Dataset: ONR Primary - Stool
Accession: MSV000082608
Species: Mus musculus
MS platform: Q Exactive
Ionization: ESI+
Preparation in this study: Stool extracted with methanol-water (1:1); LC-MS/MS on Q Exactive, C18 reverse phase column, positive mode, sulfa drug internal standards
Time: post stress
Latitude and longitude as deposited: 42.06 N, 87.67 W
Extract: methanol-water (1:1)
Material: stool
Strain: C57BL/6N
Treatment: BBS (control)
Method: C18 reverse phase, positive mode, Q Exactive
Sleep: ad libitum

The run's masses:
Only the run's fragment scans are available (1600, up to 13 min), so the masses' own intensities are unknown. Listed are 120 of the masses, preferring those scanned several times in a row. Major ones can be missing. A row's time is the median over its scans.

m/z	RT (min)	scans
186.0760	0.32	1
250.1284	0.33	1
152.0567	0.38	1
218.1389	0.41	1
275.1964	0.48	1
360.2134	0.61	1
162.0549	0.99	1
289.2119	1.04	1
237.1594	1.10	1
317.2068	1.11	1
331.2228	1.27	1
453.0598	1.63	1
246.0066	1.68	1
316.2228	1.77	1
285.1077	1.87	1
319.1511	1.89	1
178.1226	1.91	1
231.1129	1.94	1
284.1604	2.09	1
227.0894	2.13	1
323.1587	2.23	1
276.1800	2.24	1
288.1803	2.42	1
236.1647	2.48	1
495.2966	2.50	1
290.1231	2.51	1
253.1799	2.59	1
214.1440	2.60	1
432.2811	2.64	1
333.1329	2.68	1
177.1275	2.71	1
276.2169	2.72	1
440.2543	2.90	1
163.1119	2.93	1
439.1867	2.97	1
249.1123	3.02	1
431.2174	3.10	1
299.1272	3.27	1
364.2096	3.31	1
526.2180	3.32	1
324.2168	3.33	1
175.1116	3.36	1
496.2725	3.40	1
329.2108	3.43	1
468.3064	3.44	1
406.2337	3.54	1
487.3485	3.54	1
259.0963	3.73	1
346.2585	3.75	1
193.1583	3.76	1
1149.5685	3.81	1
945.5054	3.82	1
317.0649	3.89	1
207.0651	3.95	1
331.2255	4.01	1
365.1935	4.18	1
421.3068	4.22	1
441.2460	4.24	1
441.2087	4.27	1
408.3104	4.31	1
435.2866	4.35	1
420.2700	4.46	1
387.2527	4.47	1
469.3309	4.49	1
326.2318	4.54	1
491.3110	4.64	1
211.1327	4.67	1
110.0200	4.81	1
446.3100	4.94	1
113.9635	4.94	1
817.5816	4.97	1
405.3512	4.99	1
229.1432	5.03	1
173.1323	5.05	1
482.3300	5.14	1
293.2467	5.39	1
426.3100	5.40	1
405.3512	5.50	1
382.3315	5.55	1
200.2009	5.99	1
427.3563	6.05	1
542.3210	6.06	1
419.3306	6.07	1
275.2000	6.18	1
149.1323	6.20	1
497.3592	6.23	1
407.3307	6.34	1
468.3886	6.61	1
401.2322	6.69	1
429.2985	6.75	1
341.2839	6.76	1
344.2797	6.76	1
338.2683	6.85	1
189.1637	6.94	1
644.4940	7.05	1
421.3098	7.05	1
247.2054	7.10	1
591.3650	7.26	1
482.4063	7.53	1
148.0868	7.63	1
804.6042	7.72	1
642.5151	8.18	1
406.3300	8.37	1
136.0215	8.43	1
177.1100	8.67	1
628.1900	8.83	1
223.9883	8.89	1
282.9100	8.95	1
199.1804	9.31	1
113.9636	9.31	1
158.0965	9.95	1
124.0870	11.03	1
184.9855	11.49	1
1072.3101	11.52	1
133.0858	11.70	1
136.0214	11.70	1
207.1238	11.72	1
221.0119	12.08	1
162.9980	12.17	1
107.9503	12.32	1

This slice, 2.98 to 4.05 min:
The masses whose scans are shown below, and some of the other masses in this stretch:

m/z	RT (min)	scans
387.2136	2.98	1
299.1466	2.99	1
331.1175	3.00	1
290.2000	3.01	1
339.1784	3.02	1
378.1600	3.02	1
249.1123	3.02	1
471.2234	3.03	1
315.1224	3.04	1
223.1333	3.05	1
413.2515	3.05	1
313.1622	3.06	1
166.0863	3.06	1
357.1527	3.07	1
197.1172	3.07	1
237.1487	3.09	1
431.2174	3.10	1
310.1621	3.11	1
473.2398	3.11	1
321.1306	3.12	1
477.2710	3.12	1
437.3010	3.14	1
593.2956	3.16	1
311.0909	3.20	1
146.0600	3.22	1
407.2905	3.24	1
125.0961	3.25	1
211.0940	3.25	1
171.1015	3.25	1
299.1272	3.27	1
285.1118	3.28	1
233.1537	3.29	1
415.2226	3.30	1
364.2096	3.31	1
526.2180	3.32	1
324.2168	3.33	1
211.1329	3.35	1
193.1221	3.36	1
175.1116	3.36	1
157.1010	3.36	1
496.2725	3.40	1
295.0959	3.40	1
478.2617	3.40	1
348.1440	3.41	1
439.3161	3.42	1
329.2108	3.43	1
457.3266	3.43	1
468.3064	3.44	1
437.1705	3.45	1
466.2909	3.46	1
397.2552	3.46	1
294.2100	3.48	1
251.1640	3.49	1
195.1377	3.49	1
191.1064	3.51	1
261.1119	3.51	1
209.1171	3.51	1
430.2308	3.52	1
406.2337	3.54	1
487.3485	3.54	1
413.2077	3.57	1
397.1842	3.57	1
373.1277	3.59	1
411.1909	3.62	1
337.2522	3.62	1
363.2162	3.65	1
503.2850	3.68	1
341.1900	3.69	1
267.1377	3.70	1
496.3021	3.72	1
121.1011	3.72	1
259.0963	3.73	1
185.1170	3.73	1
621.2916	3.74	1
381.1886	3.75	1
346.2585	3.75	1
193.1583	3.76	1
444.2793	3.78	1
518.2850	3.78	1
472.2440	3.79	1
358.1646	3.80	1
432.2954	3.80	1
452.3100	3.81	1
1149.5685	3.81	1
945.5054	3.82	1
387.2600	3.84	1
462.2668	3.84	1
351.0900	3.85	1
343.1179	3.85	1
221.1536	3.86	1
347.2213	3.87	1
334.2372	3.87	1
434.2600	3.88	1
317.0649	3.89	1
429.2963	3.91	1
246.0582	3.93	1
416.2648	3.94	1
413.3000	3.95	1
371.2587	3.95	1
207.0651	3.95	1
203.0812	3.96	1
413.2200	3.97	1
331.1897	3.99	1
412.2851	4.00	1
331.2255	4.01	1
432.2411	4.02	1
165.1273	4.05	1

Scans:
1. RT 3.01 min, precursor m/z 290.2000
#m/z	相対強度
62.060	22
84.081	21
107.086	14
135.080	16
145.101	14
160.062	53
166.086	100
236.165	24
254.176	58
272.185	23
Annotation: Fragments with one fitting formula: 84.081 C5H10N+, 62.060 C2H8NO+. Often a marker: 84.081 (lysine or pipecolate immonium); isomers are possible. Formula: undetermined. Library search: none.

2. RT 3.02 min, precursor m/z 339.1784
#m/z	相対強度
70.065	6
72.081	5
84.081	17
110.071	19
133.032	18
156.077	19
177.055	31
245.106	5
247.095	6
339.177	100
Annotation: Fragments with one fitting formula: 110.071 C5H8N3+, 84.081 C5H10N+, 72.081 C4H10N+, 70.065 C4H8N+. Often a marker: 110.071 (histidine immonium), 84.081 (lysine or pipecolate immonium), 70.065 (proline immonium); isomers are possible. Formula: undetermined. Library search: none.

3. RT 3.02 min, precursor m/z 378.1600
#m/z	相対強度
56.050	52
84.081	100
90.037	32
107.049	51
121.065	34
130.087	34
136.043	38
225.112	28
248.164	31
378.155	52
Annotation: Fragments with one fitting formula: 130.087 C6H12NO2+, 121.065 C8H9O+, 107.049 C7H7O+, 84.081 C5H10N+, 56.050 C3H6N+. Often a marker: 84.081 (lysine or pipecolate immonium); isomers are possible. Formula: undetermined. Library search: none.

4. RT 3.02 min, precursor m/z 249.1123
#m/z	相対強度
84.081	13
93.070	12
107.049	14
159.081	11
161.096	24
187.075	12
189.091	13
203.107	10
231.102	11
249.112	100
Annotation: Losses from the precursor: H2O to 231.102, CH2O2 to 203.107, C2H4O2 to 189.091. Fragments with one fitting formula: 107.049 C7H7O+, 93.070 C7H9+, 84.081 C5H10N+. Often a marker: 84.081 (lysine or pipecolate immonium); isomers are possible. Formula: undetermined. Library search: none.

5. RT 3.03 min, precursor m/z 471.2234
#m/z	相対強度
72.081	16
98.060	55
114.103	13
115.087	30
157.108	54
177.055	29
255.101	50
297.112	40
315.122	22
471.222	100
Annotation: Fragments with one fitting formula: 157.108 C6H13N4O+, 115.087 C5H11N2O+, 114.103 C5H12N3+, 98.060 C5H8NO+, 72.081 C4H10N+. Formula candidates: C24H31N4O6+, score 0.18. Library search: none.

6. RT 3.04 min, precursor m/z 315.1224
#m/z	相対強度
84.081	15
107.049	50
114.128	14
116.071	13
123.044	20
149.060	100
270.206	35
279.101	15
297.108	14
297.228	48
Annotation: Losses from the precursor: 2 H2O to 279.101. Fragments with one fitting formula: 123.044 C7H7O2+, 116.071 C5H10NO2+, 114.128 C7H16N+, 107.049 C7H7O+, 84.081 C5H10N+. Often a marker: 84.081 (lysine or pipecolate immonium); isomers are possible. Formula: undetermined. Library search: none.

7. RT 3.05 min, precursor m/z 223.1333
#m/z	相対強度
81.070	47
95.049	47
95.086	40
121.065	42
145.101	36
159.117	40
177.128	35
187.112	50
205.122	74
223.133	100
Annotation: Losses from the precursor: H2O to 205.122, 2 H2O to 187.112, CH2O2 to 177.128, CH2O2 + H2O to 159.117. Fragments with one fitting formula: 159.117 C12H15+, 145.101 C11H13+, 121.065 C8H9O+, 95.086 C7H11+, 95.049 C6H7O+, 81.070 C6H9+. Formula: undetermined. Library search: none.

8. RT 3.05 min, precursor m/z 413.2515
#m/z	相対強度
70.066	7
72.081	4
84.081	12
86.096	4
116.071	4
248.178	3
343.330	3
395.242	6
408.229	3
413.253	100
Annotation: Losses from the precursor: H2O to 395.242. Fragments with one fitting formula: 116.071 C5H10NO2+, 86.096 C5H12N+, 84.081 C5H10N+, 72.081 C4H10N+, 70.066 C4H8N+. Often a marker: 86.096 (leucine or isoleucine immonium), 84.081 (lysine or pipecolate immonium), 70.066 (proline immonium); isomers are possible. Formula: undetermined. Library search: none.

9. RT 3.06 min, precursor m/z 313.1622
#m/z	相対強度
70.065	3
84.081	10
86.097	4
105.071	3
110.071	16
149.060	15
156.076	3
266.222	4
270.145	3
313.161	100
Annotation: Fragments with one fitting formula: 156.076 C6H10N3O2+, 110.071 C5H8N3+, 105.071 C8H9+, 86.097 C5H12N+, 84.081 C5H10N+, 70.065 C4H8N+. Often a marker: 110.071 (histidine immonium), 86.097 (leucine or isoleucine immonium), 84.081 (lysine or pipecolate immonium); isomers are possible. Formula candidates: C12H21N6O4+, score 0.15. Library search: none.

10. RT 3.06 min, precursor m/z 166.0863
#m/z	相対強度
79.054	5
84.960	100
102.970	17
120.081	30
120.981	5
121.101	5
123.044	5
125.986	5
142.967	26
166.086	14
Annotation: Ion formula C9H12NO2+; adduct and structure open. Much of the strong signal is not assigned to this ion.

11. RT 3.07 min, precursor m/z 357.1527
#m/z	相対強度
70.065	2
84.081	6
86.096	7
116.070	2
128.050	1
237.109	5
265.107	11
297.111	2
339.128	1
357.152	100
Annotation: Fragments with one fitting formula: 128.050 C9H6N+, 116.070 C5H10NO2+, 86.096 C5H12N+, 84.081 C5H10N+, 70.065 C4H8N+. Often a marker: 86.096 (leucine or isoleucine immonium), 84.081 (lysine or pipecolate immonium), 70.065 (proline immonium); isomers are possible. Formula candidates: C11H26N4O7P+, score 0.21. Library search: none.

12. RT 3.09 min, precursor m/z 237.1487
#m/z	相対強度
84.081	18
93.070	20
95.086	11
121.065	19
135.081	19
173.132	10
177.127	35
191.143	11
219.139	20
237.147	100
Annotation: Losses from the precursor: H2O to 219.139, CH2O2 to 191.143, C2H4O2 to 177.127, CH2O2 + H2O to 173.132. Fragments with one fitting formula: 173.132 C13H17+, 135.081 C9H11O+, 121.065 C8H9O+, 95.086 C7H11+, 93.070 C7H9+, 84.081 C5H10N+. Often a marker: 84.081 (lysine or pipecolate immonium); isomers are possible. Formula: undetermined. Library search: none.

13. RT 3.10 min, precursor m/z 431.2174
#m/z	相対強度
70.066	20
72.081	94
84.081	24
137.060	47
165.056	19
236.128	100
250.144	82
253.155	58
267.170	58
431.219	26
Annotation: Likely formula C23H30N2O6 ([M+H]+, ion C23H31N2O6+). Likely class: Phenols.
Ranked candidates for C23H30N2O6 [M+H]+:
  COc1cc(CCC(=O)NCCCCNC(=O)CCc2ccc(O)c(O)c2)ccc1O (in silico) 0.20
  COc1ccc(CCC(=O)NCCCCNC(=O)CCc2ccc(O)c(O)c2)cc1O (in silico) 0.03
  other 0.77
Annotated peaks:
  m/z 431.219 C23H31N2O6+ precursor
  m/z 267.170 C14H23N2O3+
  m/z 253.155 C13H21N2O3+
  m/z 250.144 C14H20NO3+
  m/z 236.128 C13H18NO3+
  m/z 165.056 C9H9O3+
  m/z 137.060 C8H9O2+
  m/z 84.081 C5H10N+
  m/z 72.081 C4H10N+
  m/z 70.066 C4H8N+

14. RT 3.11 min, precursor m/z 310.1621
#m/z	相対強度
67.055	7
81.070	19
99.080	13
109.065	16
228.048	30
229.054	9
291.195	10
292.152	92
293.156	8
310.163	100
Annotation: Likely formula C14H25NO5 ([M+Na]+, ion C14H25NNaO5+). This ion alone may not settle the call.
Annotated peaks:
  m/z 310.163 C14H25NNaO5+ precursor
  m/z 292.152 C14H23NNaO4+
  m/z 109.065 C7H9O+
  m/z 99.080 C6H11O+
  m/z 81.070 C6H9+
  m/z 67.055 C5H7+

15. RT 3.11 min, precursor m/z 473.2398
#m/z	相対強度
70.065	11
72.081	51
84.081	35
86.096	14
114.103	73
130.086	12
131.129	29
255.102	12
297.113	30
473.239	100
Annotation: Likely formula C24H32N4O6 ([M+H]+, ion C24H33N4O6+). A better scan would help confirm this.
Annotated peaks:
  m/z 473.239 C24H33N4O6+ precursor
  m/z 297.113 C18H17O4+
  m/z 255.102 C16H15O3+
  m/z 131.129 C5H15N4+
  m/z 130.086 C6H12NO2+
  m/z 114.103 C5H12N3+
  m/z 86.096 C5H12N+
  m/z 84.081 C5H10N+
  m/z 72.081 C4H10N+
  m/z 70.065 C4H8N+

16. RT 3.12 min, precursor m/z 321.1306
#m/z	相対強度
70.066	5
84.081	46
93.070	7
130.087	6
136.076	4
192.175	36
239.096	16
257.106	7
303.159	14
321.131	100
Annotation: Fragments with one fitting formula: 130.087 C6H12NO2+, 93.070 C7H9+, 84.081 C5H10N+, 70.066 C4H8N+. Often a marker: 84.081 (lysine or pipecolate immonium); isomers are possible. Formula: undetermined. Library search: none.

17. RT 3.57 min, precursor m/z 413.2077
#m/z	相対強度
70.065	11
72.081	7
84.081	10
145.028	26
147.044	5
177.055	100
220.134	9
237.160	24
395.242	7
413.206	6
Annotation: Likely formula C23H28N2O5 ([M+H]+, ion C23H29N2O5+). Likely class: Cinnamic acids and derivatives.
Ranked candidates for C23H28N2O5 [M+H]+:
  COc1cc(C=CC(=O)NCCCCNC(=O)CCc2ccc(O)cc2)ccc1O (in silico) 0.16
  COc1cc(C=CC(=O)N(CCCCN)C(=O)CCc2ccc(O)cc2)ccc1O (in silico) 0.04
  other 0.80
Annotated peaks:
  m/z 413.206 C23H29N2O5+ precursor
  m/z 237.160 C13H21N2O2+
  m/z 220.134 C13H18NO2+
  m/z 177.055 C10H9O3+
  m/z 147.044 C9H7O2+
  m/z 145.028 C9H5O2+
  m/z 84.081 C5H10N+
  m/z 72.081 C4H10N+
  m/z 70.065 C4H8N+

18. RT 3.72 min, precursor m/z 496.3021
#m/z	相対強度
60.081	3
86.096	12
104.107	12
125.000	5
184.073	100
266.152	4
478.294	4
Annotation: Lipid PC 15:0 (C23H46NO8P, [M+H]+); chains and positions are not fixed.
Annotated peaks:
  m/z 184.073 C5H15NO4P+
  m/z 125.000 C2H6O4P+
  m/z 104.107 C5H14NO+
  m/z 86.096 C5H12N+

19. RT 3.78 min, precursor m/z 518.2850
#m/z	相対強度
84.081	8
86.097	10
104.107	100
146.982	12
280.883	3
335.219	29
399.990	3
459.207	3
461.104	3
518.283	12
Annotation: Appears at about the same time as scan 18, and together they fit one molecule, C23H46NO8P, as [M+H]+ there and [M+Na]+ here. So this ion is probably C23H46NNaO8P+.
Annotated peaks:
  m/z 518.283 C23H46NNaO8P+ precursor
  m/z 335.219 C18H32NaO4+
  m/z 146.982 C2H5NaO4P+
  m/z 104.107 C5H14NO+
  m/z 86.097 C5H12N+
  m/z 84.081 C5H10N+

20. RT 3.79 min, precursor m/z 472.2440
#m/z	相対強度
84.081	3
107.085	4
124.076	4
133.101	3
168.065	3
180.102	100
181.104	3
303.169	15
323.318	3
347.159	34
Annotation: Tentative composition C25H34N3O6+. This ion alone may not settle the call.
Annotated peaks:
  m/z 347.159 C18H23N2O5+
  m/z 303.169 C17H23N2O3+
  m/z 180.102 C10H14NO2+
  m/z 124.076 C7H10NO+

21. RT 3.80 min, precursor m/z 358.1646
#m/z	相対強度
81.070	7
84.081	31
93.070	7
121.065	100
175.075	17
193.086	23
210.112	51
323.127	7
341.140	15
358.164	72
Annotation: Tentative composition C20H24NO5+. A better scan would help confirm this.
Annotated peaks:
  m/z 358.164 C20H24NO5+ precursor
  m/z 323.127 C20H19O4+
  m/z 210.112 C11H16NO3+
  m/z 193.086 C11H13O3+
  m/z 175.075 C11H11O2+
  m/z 121.065 C8H9O+
  m/z 93.070 C7H9+
  m/z 84.081 C5H10N+
  m/z 81.070 C6H9+

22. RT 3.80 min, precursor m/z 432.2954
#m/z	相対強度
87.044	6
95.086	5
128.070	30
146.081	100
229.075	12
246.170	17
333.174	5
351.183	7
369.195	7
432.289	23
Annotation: Tentative composition C22H42NO7+. A better scan would help confirm this.
Annotated peaks:
  m/z 246.170 C12H24NO4+
  m/z 146.081 C6H12NO3+
  m/z 128.070 C6H10NO2+
  m/z 95.086 C7H11+
  m/z 87.044 C4H7O2+

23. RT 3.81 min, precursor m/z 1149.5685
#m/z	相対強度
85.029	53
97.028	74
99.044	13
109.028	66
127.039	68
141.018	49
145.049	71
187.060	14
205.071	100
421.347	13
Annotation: [M+H]+ of C55H88O25; a weak lead is CC(=O)OC1CC(C)(C)CC2C3=CCC4C5(C)CCC(OC6OC(C(=O)O)C(O)C(OC7OCC(O)C(O)C7OC7OC(CO)C(O)C(O)C7O)C6OC6OC(CO)C(O)C(O)C6O)C(C)(C)C5CCC4(C)C3(C)CC(O)C12CO or something close to it.
Annotated peaks:
  m/z 421.347 C30H45O+
  m/z 205.071 C8H13O6+
  m/z 187.060 C8H11O5+
  m/z 145.049 C6H9O4+
  m/z 141.018 C6H5O4+
  m/z 127.039 C6H7O3+
  m/z 109.028 C6H5O2+
  m/z 99.044 C5H7O2+
  m/z 97.028 C5H5O2+
  m/z 85.029 C4H5O2+

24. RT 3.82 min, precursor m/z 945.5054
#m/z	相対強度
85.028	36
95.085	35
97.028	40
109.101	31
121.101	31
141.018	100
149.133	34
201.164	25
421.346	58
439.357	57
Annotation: Likely formula C47H76O19 ([M+H]+, ion C47H77O19+).
Ranked candidates for C47H76O19 [M+H]+:
  Kudzusaponin SA2, CC1(C)CC2C3=CCC4C5(C)CCC(OC6OC(C(=O)O)C(O)C(O)C6OC6OC(CO)C(O)C(O)C6O)C(C)(CO)C5CCC4(C)C3(C)CCC2(C)C(OC2OCC(O)C(O)C2O)C1O 0.15
  other 0.85
Annotated peaks:
  m/z 439.357 C30H47O2+
  m/z 421.346 C30H45O+
  m/z 201.164 C15H21+
  m/z 149.133 C11H17+
  m/z 141.018 C6H5O4+
  m/z 121.101 C9H13+
  m/z 109.101 C8H13+
  m/z 97.028 C5H5O2+
  m/z 95.085 C7H11+
  m/z 85.028 C4H5O2+

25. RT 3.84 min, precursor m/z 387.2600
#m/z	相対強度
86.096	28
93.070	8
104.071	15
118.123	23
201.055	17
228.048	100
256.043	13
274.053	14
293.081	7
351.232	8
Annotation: Fragments with one fitting formula: 118.123 C6H16NO+, 104.071 C4H10NO2+, 93.070 C7H9+, 86.096 C5H12N+. Often a marker: 86.096 (leucine or isoleucine immonium); isomers are possible. Formula: undetermined. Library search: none.

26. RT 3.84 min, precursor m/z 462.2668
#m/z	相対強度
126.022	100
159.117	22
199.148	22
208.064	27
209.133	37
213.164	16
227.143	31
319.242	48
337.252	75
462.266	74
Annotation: Tentative composition C26H40NO4S+.
Annotated peaks:
  m/z 462.266 C26H40NO4S+ precursor
  m/z 337.252 C24H33O+
  m/z 319.242 C24H31+
  m/z 227.143 C16H19O+
  m/z 213.164 C16H21+
  m/z 209.133 C16H17+
  m/z 208.064 C7H14NO4S+
  m/z 199.148 C15H19+
  m/z 159.117 C12H15+
  m/z 126.022 C2H8NO3S+

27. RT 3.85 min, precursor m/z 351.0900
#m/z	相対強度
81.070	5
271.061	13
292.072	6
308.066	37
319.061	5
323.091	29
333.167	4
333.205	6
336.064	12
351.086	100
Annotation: Fragments with one fitting formula: 81.070 C6H9+. Formula: undetermined. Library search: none.

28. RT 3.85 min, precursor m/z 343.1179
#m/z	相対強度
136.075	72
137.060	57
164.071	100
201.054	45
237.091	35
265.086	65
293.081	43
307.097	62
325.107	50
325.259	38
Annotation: Losses from the precursor: H2O to 325.107, 2 H2O to 307.097. Formula candidates: C17H21ClN2NaO2+, score 0.21. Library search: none.

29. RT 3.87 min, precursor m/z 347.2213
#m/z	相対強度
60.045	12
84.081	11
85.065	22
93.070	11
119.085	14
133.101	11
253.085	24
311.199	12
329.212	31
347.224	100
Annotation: Losses from the precursor: H2O to 329.212. Fragments with one fitting formula: 133.101 C10H13+, 119.085 C9H11+, 93.070 C7H9+, 85.065 C5H9O+, 84.081 C5H10N+, 60.045 C2H6NO+. Often a marker: 84.081 (lysine or pipecolate immonium); isomers are possible. Formula: undetermined. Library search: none.

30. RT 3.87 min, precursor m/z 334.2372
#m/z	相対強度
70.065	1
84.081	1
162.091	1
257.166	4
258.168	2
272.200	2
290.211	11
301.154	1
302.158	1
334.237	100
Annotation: Tentative composition C20H32NO3+. A better scan would help confirm this.
Annotated peaks:
  m/z 334.237 C20H32NO3+ precursor
  m/z 290.211 C18H28NO2+
  m/z 272.200 C18H26NO+
  m/z 162.091 C10H12NO+
  m/z 84.081 C5H10N+
  m/z 70.065 C4H8N+

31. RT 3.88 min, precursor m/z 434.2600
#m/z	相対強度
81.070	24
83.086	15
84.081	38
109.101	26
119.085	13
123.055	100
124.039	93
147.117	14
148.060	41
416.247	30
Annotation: Fragments with one fitting formula: 147.117 C11H15+, 124.039 C6H6NO2+, 123.055 C6H7N2O+, 119.085 C9H11+, 109.101 C8H13+, 84.081 C5H10N+, 83.086 C6H11+, 81.070 C6H9+. Often a marker: 84.081 (lysine or pipecolate immonium); isomers are possible. Formula: undetermined. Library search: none.

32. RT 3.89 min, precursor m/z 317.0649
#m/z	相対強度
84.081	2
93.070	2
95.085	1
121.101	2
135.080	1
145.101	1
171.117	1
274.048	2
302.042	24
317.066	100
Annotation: Ion formula C16H13O7+; adduct and structure open.
Annotated peaks:
  m/z 317.066 C16H13O7+ precursor
  m/z 302.042 C15H10O7+•

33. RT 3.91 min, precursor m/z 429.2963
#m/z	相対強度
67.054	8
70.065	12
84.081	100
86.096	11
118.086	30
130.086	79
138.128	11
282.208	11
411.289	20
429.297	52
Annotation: Formula candidates: C22H41N2O6+, score 0.87. The first would be C22H40N2O6 as [M+H]+. Assuming C22H41N2O6+: fragment formulas: 282.208 C16H28NO3+, 138.128 C9H16N+, 130.086 C6H12NO2+, 118.086 C5H12NO2+, 86.096 C5H12N+, 84.081 C5H10N+, 70.065 C4H8N+, 67.054 C5H7+. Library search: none.

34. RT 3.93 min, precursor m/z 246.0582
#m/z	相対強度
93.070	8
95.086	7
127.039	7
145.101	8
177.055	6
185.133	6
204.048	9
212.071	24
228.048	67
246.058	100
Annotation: Likely formula C13H11NO2S ([M+H]+, ion C13H12NO2S+).
Annotated peaks:
  m/z 246.058 C13H12NO2S+ precursor
  m/z 228.048 C13H10NOS+
  m/z 212.071 C13H10NO2+
  m/z 204.048 C11H10NOS+
  m/z 93.070 C7H9+

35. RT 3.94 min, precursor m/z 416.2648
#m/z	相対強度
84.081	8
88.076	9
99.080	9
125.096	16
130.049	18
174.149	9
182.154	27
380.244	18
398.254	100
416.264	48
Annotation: Tentative composition C21H38NO7+.
Annotated peaks:
  m/z 416.264 C21H38NO7+ precursor
  m/z 398.254 C21H36NO6+
  m/z 380.244 C21H34NO5+
  m/z 182.154 C11H20NO+
  m/z 174.149 C9H20NO2+
  m/z 130.049 C5H8NO3+
  m/z 125.096 C8H13O+
  m/z 99.080 C6H11O+
  m/z 88.076 C4H10NO+
  m/z 84.081 C5H10N+

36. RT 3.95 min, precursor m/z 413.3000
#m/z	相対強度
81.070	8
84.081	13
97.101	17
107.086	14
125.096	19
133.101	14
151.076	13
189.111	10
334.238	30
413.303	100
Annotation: Tentative composition C22H41N2O5+. A better scan would help confirm this.
Annotated peaks:
  m/z 413.303 C22H41N2O5+ precursor
  m/z 334.238 C20H32NO3+
  m/z 189.111 C9H17O4+
  m/z 151.076 C9H11O2+
  m/z 133.101 C10H13+
  m/z 125.096 C8H13O+
  m/z 107.086 C8H11+
  m/z 97.101 C7H13+
  m/z 84.081 C5H10N+
  m/z 81.070 C6H9+

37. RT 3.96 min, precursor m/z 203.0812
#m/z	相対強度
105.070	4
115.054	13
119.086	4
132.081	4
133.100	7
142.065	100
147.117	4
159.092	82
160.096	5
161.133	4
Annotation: Ion formula C11H11N2O2+; adduct and structure open.
Annotated peaks:
  m/z 159.092 C10H11N2+
  m/z 142.065 C10H8N+
  m/z 132.081 C9H10N+
  m/z 115.054 C9H7+

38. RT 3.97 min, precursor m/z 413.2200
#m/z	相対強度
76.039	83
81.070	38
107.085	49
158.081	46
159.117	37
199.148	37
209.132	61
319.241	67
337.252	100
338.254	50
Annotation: Fragments with one fitting formula: 159.117 C12H15+, 107.085 C8H11+, 81.070 C6H9+, 76.039 C2H6NO2+. Formula: undetermined. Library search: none.

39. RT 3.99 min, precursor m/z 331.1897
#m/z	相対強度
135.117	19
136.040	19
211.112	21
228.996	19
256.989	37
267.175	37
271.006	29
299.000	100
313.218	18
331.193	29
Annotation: Tentative composition C20H27O4+.

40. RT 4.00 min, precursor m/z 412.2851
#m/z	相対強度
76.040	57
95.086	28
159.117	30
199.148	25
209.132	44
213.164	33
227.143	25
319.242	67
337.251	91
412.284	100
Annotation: Level 3: related to the [M+H-2H2O]+ ion of glycodeoxycholic acid, CC(CCC(=O)NCC(=O)O)C1CCC2C3CCC4CC(O)CCC4(C)C3CC(O)C12C, with -H2 (-2.0157 Da). (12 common, 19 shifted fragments) Ion formula C26H38NO3+. The scaffold is a hypothesis.
Annotated peaks:
  m/z 412.284 C26H38NO3+ precursor
  m/z 337.251 C24H33O+
  m/z 319.242 C24H31+
  m/z 227.143 C16H19O+
  m/z 213.164 C16H21+
  m/z 209.132 C16H17+
  m/z 199.148 C15H19+
  m/z 159.117 C12H15+
  m/z 95.086 C7H11+
  m/z 76.040 C2H6NO2+

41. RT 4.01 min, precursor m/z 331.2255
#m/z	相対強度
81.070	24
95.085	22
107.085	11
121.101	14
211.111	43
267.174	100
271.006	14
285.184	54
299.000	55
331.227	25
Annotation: Tentative composition C21H31O3+.
Annotated peaks:
  m/z 331.227 C21H31O3+ precursor
  m/z 285.184 C19H25O2+
  m/z 267.174 C19H23O+
  m/z 121.101 C9H13+
  m/z 107.085 C8H11+
  m/z 95.085 C7H11+
  m/z 81.070 C6H9+

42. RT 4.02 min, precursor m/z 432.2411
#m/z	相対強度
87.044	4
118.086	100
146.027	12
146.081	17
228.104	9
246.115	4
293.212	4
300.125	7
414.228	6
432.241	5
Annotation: Formula candidates: C21H38NO6S+, score 0.70. The first would be C21H37NO6S as [M+H]+. Assuming C21H38NO6S+: fragment formulas: 300.125 C14H22NO4S+, 293.212 C18H29O3+, 246.115 C11H20NO3S+, 146.081 C6H12NO3+, 146.027 C5H8NO2S+, 118.086 C5H12NO2+. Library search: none.

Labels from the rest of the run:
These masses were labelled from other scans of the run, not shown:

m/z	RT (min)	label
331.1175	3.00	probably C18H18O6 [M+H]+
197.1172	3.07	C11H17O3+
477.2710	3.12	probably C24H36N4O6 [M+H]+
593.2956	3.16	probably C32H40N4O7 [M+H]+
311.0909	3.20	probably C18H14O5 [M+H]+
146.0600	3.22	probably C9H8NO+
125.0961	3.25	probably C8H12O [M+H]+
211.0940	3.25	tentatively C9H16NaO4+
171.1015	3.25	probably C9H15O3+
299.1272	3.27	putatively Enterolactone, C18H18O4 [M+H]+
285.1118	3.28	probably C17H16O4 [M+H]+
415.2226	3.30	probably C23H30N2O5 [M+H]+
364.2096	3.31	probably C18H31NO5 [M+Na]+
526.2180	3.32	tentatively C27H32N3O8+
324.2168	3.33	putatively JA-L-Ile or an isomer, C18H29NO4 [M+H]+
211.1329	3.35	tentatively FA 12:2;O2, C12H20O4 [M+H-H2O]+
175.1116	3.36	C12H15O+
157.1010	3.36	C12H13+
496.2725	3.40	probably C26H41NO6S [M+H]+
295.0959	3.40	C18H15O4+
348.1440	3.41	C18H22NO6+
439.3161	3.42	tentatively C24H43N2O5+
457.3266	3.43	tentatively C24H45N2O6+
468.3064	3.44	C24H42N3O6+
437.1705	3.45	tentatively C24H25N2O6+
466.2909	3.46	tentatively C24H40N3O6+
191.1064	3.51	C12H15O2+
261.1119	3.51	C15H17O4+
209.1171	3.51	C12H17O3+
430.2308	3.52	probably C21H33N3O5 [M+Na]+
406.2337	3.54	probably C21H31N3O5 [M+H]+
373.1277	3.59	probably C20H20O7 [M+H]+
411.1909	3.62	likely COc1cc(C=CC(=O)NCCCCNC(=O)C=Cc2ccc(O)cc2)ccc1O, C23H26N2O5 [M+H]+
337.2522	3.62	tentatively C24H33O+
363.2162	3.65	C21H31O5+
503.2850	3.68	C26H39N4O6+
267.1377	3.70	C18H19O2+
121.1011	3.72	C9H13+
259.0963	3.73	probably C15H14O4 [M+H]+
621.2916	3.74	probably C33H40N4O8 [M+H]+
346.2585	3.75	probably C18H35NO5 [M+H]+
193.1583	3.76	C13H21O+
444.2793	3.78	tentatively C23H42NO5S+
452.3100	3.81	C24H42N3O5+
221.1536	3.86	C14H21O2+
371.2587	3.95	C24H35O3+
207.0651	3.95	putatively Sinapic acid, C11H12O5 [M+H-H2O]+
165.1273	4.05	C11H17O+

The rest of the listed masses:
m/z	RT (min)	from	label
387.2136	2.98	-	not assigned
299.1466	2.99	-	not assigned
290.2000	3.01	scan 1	not assigned
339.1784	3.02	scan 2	not assigned
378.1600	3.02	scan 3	not assigned
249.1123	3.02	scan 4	not assigned
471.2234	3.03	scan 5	not assigned
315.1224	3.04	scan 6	not assigned
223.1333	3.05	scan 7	not assigned
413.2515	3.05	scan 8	not assigned
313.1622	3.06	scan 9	not assigned
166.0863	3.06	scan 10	probably C9H12NO2+ (the spectrum may be mixed)
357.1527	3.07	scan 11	not assigned
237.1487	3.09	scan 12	not assigned
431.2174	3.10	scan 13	probably C23H30N2O6 [M+H]+
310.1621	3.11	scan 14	probably C14H25NO5 [M+Na]+
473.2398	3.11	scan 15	probably C24H32N4O6 [M+H]+
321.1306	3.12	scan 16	not assigned
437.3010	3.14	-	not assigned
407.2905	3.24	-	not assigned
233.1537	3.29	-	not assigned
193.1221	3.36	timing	probably [M+H-2H2O]+ of the molecule that gives 211.1329 (tentatively FA 12:2;O2)
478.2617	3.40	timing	probably [M+H-H2O]+ of the molecule that gives 496.2725 (C26H41NO6S)
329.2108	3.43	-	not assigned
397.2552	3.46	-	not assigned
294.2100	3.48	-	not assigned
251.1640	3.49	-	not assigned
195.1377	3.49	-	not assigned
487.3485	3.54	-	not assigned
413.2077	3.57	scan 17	probably C23H28N2O5 [M+H]+
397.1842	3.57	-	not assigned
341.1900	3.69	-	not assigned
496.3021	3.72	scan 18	PC 15:0, C23H46NO8P [M+H]+
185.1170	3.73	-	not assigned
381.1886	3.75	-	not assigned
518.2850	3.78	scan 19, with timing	probably [M+Na]+ of the molecule that gives 496.3021 (PC 15:0)
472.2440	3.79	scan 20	tentatively C25H34N3O6+
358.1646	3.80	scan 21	tentatively C20H24NO5+
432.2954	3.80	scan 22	tentatively C22H42NO7+
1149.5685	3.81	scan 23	tentatively CC(=O)OC1CC(C)(C)CC2C3=CCC4C5(C)CCC(OC6OC(C(=O)O)C(O)C(OC7OCC(O)C(O)C7OC7OC(CO)C(O)C(O)C7O)C6OC6OC(CO)C(O)C(O)C6O)C(C)(C)C5CCC4(C)C3(C)CC(O)C12CO or an isomer, C55H88O25 [M+H]+
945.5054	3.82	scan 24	probably C47H76O19 [M+H]+
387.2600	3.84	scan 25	not assigned
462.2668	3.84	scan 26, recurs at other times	tentatively C26H40NO4S+ (perhaps background, or a peak's tail)
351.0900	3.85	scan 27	not assigned
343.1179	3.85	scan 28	not assigned
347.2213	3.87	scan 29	not assigned
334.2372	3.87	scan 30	tentatively C20H32NO3+
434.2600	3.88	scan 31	not assigned
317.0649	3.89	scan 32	C16H13O7+
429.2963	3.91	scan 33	not assigned
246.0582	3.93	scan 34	probably C13H11NO2S [M+H]+
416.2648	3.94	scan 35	tentatively C21H38NO7+
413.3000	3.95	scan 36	tentatively C22H41N2O5+
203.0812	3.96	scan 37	C11H11N2O2+
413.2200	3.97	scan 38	not assigned
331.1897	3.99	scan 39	tentatively C20H27O4+
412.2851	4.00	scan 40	C26H38NO3+
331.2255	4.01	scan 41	tentatively C21H31O3+
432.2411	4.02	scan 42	not assigned

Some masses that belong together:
- At 3.35 min, 2 masses probably come from one molecule, tentatively FA 12:2;O2 (C12H20O4): 211.1329 [M+H-H2O]+ and 193.1221 [M+H-2H2O]+.
- At 3.40 min, 2 masses probably come from one molecule, C26H41NO6S: 496.2725 [M+H]+ and 478.2617 [M+H-H2O]+.
- At 3.72 min, 2 masses probably come from one molecule, PC 15:0 (C23H46NO8P): 496.3021 [M+H]+ and 518.2850 [M+Na]+.